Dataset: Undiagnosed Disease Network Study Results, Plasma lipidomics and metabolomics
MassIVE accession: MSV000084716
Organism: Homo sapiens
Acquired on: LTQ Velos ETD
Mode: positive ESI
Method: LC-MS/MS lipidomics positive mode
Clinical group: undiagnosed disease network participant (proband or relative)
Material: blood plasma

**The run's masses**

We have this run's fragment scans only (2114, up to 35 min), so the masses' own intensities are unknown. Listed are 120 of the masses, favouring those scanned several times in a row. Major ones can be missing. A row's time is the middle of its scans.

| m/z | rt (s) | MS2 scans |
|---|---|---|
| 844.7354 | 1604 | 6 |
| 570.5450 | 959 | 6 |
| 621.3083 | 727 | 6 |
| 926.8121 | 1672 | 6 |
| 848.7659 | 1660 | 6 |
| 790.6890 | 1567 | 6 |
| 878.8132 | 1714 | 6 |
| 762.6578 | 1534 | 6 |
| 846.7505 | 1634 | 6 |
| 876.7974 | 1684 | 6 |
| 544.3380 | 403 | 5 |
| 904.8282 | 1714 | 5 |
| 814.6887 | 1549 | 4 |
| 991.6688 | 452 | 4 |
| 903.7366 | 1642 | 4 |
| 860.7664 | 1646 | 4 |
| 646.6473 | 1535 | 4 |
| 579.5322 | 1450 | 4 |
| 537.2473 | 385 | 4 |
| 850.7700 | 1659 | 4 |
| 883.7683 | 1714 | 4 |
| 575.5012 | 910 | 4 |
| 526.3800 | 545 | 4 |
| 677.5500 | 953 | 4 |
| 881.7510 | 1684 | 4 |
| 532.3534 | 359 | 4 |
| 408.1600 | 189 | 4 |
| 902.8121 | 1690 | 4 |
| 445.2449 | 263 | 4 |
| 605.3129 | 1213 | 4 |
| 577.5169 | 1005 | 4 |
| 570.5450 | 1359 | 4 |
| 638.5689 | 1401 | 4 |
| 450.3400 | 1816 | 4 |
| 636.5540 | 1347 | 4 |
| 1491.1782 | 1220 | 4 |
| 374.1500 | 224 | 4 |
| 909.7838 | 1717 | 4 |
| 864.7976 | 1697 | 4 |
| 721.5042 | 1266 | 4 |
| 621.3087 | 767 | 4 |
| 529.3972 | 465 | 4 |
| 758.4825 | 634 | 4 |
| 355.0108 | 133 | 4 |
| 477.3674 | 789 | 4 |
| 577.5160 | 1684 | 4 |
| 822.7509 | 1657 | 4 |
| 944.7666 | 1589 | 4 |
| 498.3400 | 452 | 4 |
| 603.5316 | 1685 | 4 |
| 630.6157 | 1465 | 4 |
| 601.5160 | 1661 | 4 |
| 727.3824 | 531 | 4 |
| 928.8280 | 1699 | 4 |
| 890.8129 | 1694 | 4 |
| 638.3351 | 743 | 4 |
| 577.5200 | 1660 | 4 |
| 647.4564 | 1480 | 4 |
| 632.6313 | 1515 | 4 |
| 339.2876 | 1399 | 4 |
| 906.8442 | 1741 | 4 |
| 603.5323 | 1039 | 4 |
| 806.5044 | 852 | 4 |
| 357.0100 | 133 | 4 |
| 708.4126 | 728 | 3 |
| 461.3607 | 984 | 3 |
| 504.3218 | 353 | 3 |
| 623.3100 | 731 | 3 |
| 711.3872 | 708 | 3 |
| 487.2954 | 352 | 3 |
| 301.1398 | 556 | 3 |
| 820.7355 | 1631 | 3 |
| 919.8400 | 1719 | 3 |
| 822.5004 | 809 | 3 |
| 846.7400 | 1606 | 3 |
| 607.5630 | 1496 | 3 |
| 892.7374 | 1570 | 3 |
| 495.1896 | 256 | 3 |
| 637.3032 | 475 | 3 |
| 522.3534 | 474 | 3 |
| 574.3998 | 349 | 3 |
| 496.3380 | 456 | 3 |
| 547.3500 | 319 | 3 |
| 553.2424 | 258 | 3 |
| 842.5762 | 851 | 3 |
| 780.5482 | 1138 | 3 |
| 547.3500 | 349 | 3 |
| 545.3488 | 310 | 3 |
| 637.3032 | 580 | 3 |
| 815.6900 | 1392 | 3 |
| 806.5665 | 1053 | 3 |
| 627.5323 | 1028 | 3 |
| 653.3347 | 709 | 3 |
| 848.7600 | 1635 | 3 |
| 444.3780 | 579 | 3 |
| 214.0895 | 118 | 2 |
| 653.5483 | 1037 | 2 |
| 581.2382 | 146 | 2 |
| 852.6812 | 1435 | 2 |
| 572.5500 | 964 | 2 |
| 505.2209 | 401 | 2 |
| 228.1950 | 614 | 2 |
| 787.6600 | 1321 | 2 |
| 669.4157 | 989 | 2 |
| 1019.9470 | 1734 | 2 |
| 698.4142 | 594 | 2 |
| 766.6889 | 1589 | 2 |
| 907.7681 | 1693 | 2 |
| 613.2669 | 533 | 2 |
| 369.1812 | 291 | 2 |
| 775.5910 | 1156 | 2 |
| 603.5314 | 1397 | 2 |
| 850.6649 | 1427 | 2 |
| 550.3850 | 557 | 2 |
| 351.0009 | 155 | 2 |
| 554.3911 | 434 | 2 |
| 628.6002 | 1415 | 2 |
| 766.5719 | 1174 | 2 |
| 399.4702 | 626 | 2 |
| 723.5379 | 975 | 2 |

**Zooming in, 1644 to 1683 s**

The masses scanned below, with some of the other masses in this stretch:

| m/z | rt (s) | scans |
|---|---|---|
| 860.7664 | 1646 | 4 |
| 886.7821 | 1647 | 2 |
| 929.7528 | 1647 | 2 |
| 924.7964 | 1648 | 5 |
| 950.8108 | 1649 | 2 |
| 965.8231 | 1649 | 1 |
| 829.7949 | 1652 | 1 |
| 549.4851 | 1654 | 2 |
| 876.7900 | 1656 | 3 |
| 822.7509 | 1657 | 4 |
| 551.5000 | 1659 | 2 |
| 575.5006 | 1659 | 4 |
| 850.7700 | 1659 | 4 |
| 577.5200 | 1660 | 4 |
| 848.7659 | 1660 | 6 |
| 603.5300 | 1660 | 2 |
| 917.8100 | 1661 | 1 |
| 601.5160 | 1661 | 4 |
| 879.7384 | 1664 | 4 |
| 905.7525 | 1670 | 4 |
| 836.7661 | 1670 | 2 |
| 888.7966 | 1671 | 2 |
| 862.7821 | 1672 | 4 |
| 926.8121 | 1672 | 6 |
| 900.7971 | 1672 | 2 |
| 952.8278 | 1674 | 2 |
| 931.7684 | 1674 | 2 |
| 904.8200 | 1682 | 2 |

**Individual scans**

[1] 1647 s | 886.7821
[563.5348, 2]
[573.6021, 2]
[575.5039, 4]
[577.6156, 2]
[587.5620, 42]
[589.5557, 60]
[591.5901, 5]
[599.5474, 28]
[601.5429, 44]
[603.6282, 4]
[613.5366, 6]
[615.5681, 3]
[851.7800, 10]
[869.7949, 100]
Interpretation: Tentative composition C56H104NO6+. This scan alone may not settle the call. (p = 0.80).
Peak formulas, by exact mass: 613.5366 = C37H73O6+ | 601.5429 = C39H71NO3+• | 589.5557 = C39H73O3+ | 587.5620 = C39H73NO2+•

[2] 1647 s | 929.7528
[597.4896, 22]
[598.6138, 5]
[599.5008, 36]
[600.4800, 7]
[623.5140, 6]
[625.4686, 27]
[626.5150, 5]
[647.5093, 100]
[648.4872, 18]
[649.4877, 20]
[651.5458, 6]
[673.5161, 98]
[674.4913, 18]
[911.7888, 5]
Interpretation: The ion is C59H102NaO6+. This scan alone may not settle the call.

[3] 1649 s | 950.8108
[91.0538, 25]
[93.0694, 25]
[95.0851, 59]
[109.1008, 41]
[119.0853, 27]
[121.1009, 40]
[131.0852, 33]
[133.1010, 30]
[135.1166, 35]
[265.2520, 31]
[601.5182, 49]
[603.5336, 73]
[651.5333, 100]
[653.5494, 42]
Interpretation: triacylglycerol; TG 58:7; C61H104O6; [M+NH4]+.
Peak formulas, by exact mass: 653.5494 = C43H73O4+ | 651.5333 = C43H71O4+ | 603.5336 = C39H71O4+ | 601.5182 = C39H69O4+ | 265.2520 = C18H33O+ | 135.1166 = C10H15+ | 133.1010 = C10H13+ | 131.0852 = C10H11+ | 121.1009 = C9H13+ | 119.0853 = C9H11+ | 109.1008 = C8H13+ | 95.0851 = C7H11+ | 93.0694 = C7H9+ | 91.0538 = C7H7+

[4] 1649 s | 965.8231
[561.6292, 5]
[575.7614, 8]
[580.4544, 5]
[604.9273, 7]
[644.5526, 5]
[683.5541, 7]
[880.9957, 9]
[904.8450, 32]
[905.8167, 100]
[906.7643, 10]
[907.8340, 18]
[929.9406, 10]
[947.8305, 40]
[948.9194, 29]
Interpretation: Tentative composition C61H109N2O6+. This ion alone may not settle the call. (p = 0.69).
Peak formulas, by exact mass: 907.8340 = C60H109NO4+• | 906.7643 = C59H102O6+• | 905.8167 = C60H107NO4+• | 580.4544 = C34H62NO6+

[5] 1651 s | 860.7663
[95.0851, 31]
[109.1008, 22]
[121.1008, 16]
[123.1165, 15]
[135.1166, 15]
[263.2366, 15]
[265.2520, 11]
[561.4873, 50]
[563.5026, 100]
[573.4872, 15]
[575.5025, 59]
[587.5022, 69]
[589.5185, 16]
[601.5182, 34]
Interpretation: Level 3: TG 51:3 | C54H98O6 | [M+NH4]+. Sum composition; the individual chains are not resolved.
Peak formulas, by exact mass: 601.5182 = C39H69O4+ | 589.5185 = C38H69O4+ | 587.5022 = C38H67O4+ | 575.5025 = C37H67O4+ | 573.4872 = C37H65O4+ | 563.5026 = C36H67O4+ | 561.4873 = C36H65O4+ | 265.2520 = C18H33O+ | 263.2366 = C18H31O+ | 135.1166 = C10H15+ | 123.1165 = C9H15+ | 121.1008 = C9H13+ | 109.1008 = C8H13+ | 95.0851 = C7H11+

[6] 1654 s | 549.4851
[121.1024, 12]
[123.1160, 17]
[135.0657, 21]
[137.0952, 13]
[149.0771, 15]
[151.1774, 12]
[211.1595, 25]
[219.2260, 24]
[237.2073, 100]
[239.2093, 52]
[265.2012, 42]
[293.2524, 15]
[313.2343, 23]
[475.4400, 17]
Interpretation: The ion is C35H65O4+. This scan alone may not settle the call.

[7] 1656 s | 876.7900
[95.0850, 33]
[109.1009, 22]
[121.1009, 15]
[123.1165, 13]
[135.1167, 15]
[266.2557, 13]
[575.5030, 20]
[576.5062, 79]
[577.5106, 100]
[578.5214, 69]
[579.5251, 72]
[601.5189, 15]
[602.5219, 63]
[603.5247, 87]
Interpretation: Tentative composition C55H104NO6+. What was isolated is the M+2 isotope of that ion.

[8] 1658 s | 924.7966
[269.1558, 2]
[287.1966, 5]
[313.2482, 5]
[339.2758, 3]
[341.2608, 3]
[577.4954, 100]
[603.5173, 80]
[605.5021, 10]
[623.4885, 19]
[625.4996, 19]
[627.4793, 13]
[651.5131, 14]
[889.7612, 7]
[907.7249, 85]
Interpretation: Tentative composition C59H106NO6+.

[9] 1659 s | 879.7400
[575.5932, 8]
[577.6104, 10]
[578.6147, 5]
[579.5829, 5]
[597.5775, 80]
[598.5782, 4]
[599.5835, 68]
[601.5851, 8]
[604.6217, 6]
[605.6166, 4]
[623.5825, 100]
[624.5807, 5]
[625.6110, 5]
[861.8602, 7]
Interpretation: The ion is C55H100NaO6+. This scan alone may not settle the call.

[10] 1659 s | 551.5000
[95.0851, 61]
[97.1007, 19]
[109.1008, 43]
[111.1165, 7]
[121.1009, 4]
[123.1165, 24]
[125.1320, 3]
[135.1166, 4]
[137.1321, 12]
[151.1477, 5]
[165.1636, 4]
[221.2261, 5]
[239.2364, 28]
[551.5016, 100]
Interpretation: Ranked ion formulas (unconfirmed): C35H67O4+, score 0.80. Under C35H67O4+: assigned ions: 239.2364 C16H31O+, 221.2261 C16H29+, 165.1636 C12H21+, 151.1477 C11H19+, 137.1321 C10H17+, 135.1166 C10H15+, 125.1320 C9H17+, 123.1165 C9H15+, 121.1009 C9H13+, 111.1165 C8H15+, 109.1008 C8H13+, 97.1007 C7H13+, 95.0851 C7H11+. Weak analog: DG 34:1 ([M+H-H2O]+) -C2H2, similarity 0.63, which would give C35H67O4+.

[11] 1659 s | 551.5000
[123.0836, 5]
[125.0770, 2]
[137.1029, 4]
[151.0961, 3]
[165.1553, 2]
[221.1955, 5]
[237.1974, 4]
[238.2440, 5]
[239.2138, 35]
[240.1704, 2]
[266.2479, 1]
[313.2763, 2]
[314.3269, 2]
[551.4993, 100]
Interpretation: Tentative composition C35H67O4+. This scan alone may not settle the call.

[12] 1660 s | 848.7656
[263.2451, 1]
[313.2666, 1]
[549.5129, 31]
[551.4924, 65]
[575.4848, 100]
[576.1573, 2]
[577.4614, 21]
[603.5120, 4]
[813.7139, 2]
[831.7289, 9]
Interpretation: Tentative composition C53H102NO6+. Some main peaks are unassigned, so the spectrum may be mixed.

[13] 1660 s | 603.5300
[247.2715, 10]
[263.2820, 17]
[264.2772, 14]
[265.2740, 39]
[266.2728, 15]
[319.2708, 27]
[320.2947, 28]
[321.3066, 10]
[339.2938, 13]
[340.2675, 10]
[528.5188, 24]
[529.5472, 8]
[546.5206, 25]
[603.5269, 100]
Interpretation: Unassigned.

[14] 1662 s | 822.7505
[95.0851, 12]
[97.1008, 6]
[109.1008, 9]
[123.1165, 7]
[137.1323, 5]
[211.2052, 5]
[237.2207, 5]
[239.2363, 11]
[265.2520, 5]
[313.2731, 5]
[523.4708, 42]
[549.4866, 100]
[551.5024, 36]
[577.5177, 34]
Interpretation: Lipid: TG 48:1 (C51H96O6, [M+NH4]+).
Peak formulas, by exact mass: 577.5177 = C37H69O4+ | 551.5024 = C35H67O4+ | 549.4866 = C35H65O4+ | 523.4708 = C33H63O4+ | 313.2731 = C19H37O3+ | 265.2520 = C18H33O+ | 239.2363 = C16H31O+ | 237.2207 = C16H29O+ | 211.2052 = C14H27O+ | 137.1323 = C10H17+ | 123.1165 = C9H15+ | 109.1008 = C8H13+ | 97.1008 = C7H13+ | 95.0851 = C7H11+

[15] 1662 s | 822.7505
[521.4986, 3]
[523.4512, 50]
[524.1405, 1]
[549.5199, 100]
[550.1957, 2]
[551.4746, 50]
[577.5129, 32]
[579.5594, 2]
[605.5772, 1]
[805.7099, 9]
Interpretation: Tentative composition C51H100NO6+. Some main peaks are unassigned, so the spectrum may be mixed.

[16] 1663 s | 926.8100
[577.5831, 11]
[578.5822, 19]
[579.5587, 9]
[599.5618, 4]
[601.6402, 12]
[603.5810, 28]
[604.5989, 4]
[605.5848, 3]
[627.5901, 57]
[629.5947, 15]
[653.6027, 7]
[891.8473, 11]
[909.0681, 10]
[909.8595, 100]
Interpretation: Tentative composition C59H108NO6+. This scan alone may not settle the call.

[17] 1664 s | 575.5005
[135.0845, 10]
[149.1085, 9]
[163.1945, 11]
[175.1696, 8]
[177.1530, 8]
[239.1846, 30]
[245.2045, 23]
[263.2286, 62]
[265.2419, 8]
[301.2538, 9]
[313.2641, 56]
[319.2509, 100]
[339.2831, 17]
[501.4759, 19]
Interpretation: The ion is C37H67O4+. This scan alone may not settle the call. Some main peaks are unassigned, so the spectrum may be mixed.

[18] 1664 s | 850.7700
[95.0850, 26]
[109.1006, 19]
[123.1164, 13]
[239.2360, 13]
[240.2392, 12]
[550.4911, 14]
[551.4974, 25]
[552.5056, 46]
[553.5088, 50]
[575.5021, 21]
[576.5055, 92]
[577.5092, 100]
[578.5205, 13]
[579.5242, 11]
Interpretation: Tentative composition C53H102NO6+. What was isolated is the M+2 isotope of that ion.

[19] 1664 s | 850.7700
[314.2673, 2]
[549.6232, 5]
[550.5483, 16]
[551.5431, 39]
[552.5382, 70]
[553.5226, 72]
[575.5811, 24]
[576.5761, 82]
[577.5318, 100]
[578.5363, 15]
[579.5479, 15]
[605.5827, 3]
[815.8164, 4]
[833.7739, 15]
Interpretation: Tentative composition C53H102NO6+. What was isolated is the M+2 isotope of that ion.

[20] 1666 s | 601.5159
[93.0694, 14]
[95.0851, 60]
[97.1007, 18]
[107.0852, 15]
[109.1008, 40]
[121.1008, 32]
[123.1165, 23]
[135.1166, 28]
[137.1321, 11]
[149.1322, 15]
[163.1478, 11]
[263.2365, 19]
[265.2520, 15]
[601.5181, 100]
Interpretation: Tentative composition C39H69O4+. (p = 0.85).
Peak formulas, by exact mass: 601.5181 = C39H69O4+ precursor | 265.2520 = C18H33O+ | 263.2365 = C18H31O+ | 163.1478 = C12H19+ | 149.1322 = C11H17+ | 137.1321 = C10H17+ | 135.1166 = C10H15+ | 123.1165 = C9H15+ | 121.1008 = C9H13+ | 109.1008 = C8H13+ | 107.0852 = C8H11+ | 97.1007 = C7H13+ | 95.0851 = C7H11+ | 93.0694 = C7H9+

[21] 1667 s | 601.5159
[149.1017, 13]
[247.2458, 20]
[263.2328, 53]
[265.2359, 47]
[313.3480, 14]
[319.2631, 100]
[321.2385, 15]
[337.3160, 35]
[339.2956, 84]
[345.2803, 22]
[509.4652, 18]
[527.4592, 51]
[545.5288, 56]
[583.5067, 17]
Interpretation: Tentative composition C39H69O4+.

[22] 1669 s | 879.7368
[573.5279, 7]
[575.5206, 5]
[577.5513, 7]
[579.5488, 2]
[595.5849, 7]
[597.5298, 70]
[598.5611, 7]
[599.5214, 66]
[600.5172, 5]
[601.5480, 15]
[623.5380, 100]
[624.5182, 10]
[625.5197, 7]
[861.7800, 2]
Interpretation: Likely formula C55H100O6 ([M+Na]+, ion C55H100NaO6+). This scan alone may not settle the call. (p = 0.92).
Peak formulas, by exact mass: 625.5197 = C41H69O4+ | 599.5214 = C36H71O6+ | 575.5206 = C34H71O6+

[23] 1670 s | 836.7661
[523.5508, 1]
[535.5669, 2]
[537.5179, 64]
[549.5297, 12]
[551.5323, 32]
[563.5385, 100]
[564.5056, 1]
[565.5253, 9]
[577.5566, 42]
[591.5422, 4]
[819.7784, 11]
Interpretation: Tentative composition C52H102NO6+.

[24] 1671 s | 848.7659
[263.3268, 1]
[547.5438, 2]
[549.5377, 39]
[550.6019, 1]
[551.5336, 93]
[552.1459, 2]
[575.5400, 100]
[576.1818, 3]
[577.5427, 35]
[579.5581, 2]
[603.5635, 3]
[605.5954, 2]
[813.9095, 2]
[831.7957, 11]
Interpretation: The ion is C53H102NO6+. This scan alone may not settle the call.

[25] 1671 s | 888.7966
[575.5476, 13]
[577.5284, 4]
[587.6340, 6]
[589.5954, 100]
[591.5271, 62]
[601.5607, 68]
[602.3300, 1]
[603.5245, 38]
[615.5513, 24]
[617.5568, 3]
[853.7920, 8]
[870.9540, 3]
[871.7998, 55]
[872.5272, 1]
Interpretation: The ion is C56H106NO6+.

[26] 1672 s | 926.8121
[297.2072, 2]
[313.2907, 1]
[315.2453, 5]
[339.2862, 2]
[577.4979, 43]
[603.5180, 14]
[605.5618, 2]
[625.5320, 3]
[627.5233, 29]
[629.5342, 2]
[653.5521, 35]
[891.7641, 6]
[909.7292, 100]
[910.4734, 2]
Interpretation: The ion is C59H108NO6+. Some main peaks are unassigned, so the spectrum may be mixed.

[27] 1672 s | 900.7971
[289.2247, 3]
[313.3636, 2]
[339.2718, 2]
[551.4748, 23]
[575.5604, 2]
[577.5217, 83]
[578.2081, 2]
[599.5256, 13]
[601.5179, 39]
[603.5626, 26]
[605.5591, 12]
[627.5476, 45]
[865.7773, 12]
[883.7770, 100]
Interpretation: The ion is C57H106NO6+.

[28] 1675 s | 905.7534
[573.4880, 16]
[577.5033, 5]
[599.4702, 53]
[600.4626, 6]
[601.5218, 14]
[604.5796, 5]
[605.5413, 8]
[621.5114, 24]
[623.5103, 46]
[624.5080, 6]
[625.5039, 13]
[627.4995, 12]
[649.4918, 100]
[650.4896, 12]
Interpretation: The ion is C57H102NaO6+. This scan alone may not settle the call.

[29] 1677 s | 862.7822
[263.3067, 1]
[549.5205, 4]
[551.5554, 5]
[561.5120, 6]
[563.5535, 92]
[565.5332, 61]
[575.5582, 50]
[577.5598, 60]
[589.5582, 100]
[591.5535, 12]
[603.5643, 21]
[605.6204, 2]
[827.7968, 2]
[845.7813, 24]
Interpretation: Tentative composition C54H104NO6+. This scan alone may not settle the call.

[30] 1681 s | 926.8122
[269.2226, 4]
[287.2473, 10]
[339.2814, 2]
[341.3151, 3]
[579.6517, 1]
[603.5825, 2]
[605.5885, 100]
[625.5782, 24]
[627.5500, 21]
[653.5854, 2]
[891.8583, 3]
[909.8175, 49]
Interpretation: The ion is C59H108NO6+. This scan alone may not settle the call. (p = 0.98).
Peak formulas, by exact mass: 625.5782 = C42H75NO2+• | 605.5885 = C43H75N+•

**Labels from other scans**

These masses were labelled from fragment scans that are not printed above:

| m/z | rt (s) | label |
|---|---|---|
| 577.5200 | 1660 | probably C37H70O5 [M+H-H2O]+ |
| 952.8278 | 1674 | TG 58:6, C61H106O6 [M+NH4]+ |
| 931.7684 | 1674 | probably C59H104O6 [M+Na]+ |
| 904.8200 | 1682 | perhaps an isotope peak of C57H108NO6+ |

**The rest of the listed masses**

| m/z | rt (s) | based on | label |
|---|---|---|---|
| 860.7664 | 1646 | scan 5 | TG 51:3, C54H98O6 [M+NH4]+ |
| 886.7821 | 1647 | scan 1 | tentatively C56H104NO6+ |
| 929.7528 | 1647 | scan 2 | probably C59H102NaO6+ |
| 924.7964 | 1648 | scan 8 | tentatively C59H106NO6+ |
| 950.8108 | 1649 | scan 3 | TG 58:7, C61H104O6 [M+NH4]+ |
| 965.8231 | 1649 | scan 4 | tentatively C61H109N2O6+ |
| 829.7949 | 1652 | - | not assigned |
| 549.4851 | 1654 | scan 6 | probably C35H65O4+ |
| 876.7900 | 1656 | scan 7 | perhaps an isotope peak of C55H104NO6+ |
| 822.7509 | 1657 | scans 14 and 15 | TG 48:1, C51H96O6 [M+NH4]+ |
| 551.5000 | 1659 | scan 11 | tentatively C35H67O4+ |
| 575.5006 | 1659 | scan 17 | probably C37H67O4+ (the spectrum may be mixed) |
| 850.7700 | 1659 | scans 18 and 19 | perhaps an isotope peak of C53H102NO6+ |
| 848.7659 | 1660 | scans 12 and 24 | tentatively C53H102NO6+ (the spectrum may be mixed) |
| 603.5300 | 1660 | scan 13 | not assigned |
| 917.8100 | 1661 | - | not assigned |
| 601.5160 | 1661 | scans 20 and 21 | tentatively C39H69O4+ |
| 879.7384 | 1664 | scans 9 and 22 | probably C55H100O6 [M+Na]+ |
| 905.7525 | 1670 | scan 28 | probably C57H102NaO6+ |
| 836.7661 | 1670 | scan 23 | tentatively C52H102NO6+ |
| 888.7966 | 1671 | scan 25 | probably C56H106NO6+ |
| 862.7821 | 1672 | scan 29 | tentatively C54H104NO6+ |
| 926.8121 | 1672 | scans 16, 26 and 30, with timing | probably [M+NH4]+ of the molecule that gives 931.7684 (C59H104O6) |
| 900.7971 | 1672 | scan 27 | probably C57H106NO6+ |

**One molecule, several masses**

- At 1674 s, 2 masses probably come from one molecule, C59H104O6: 931.7684 [M+Na]+ and 926.8121 [M+NH4]+.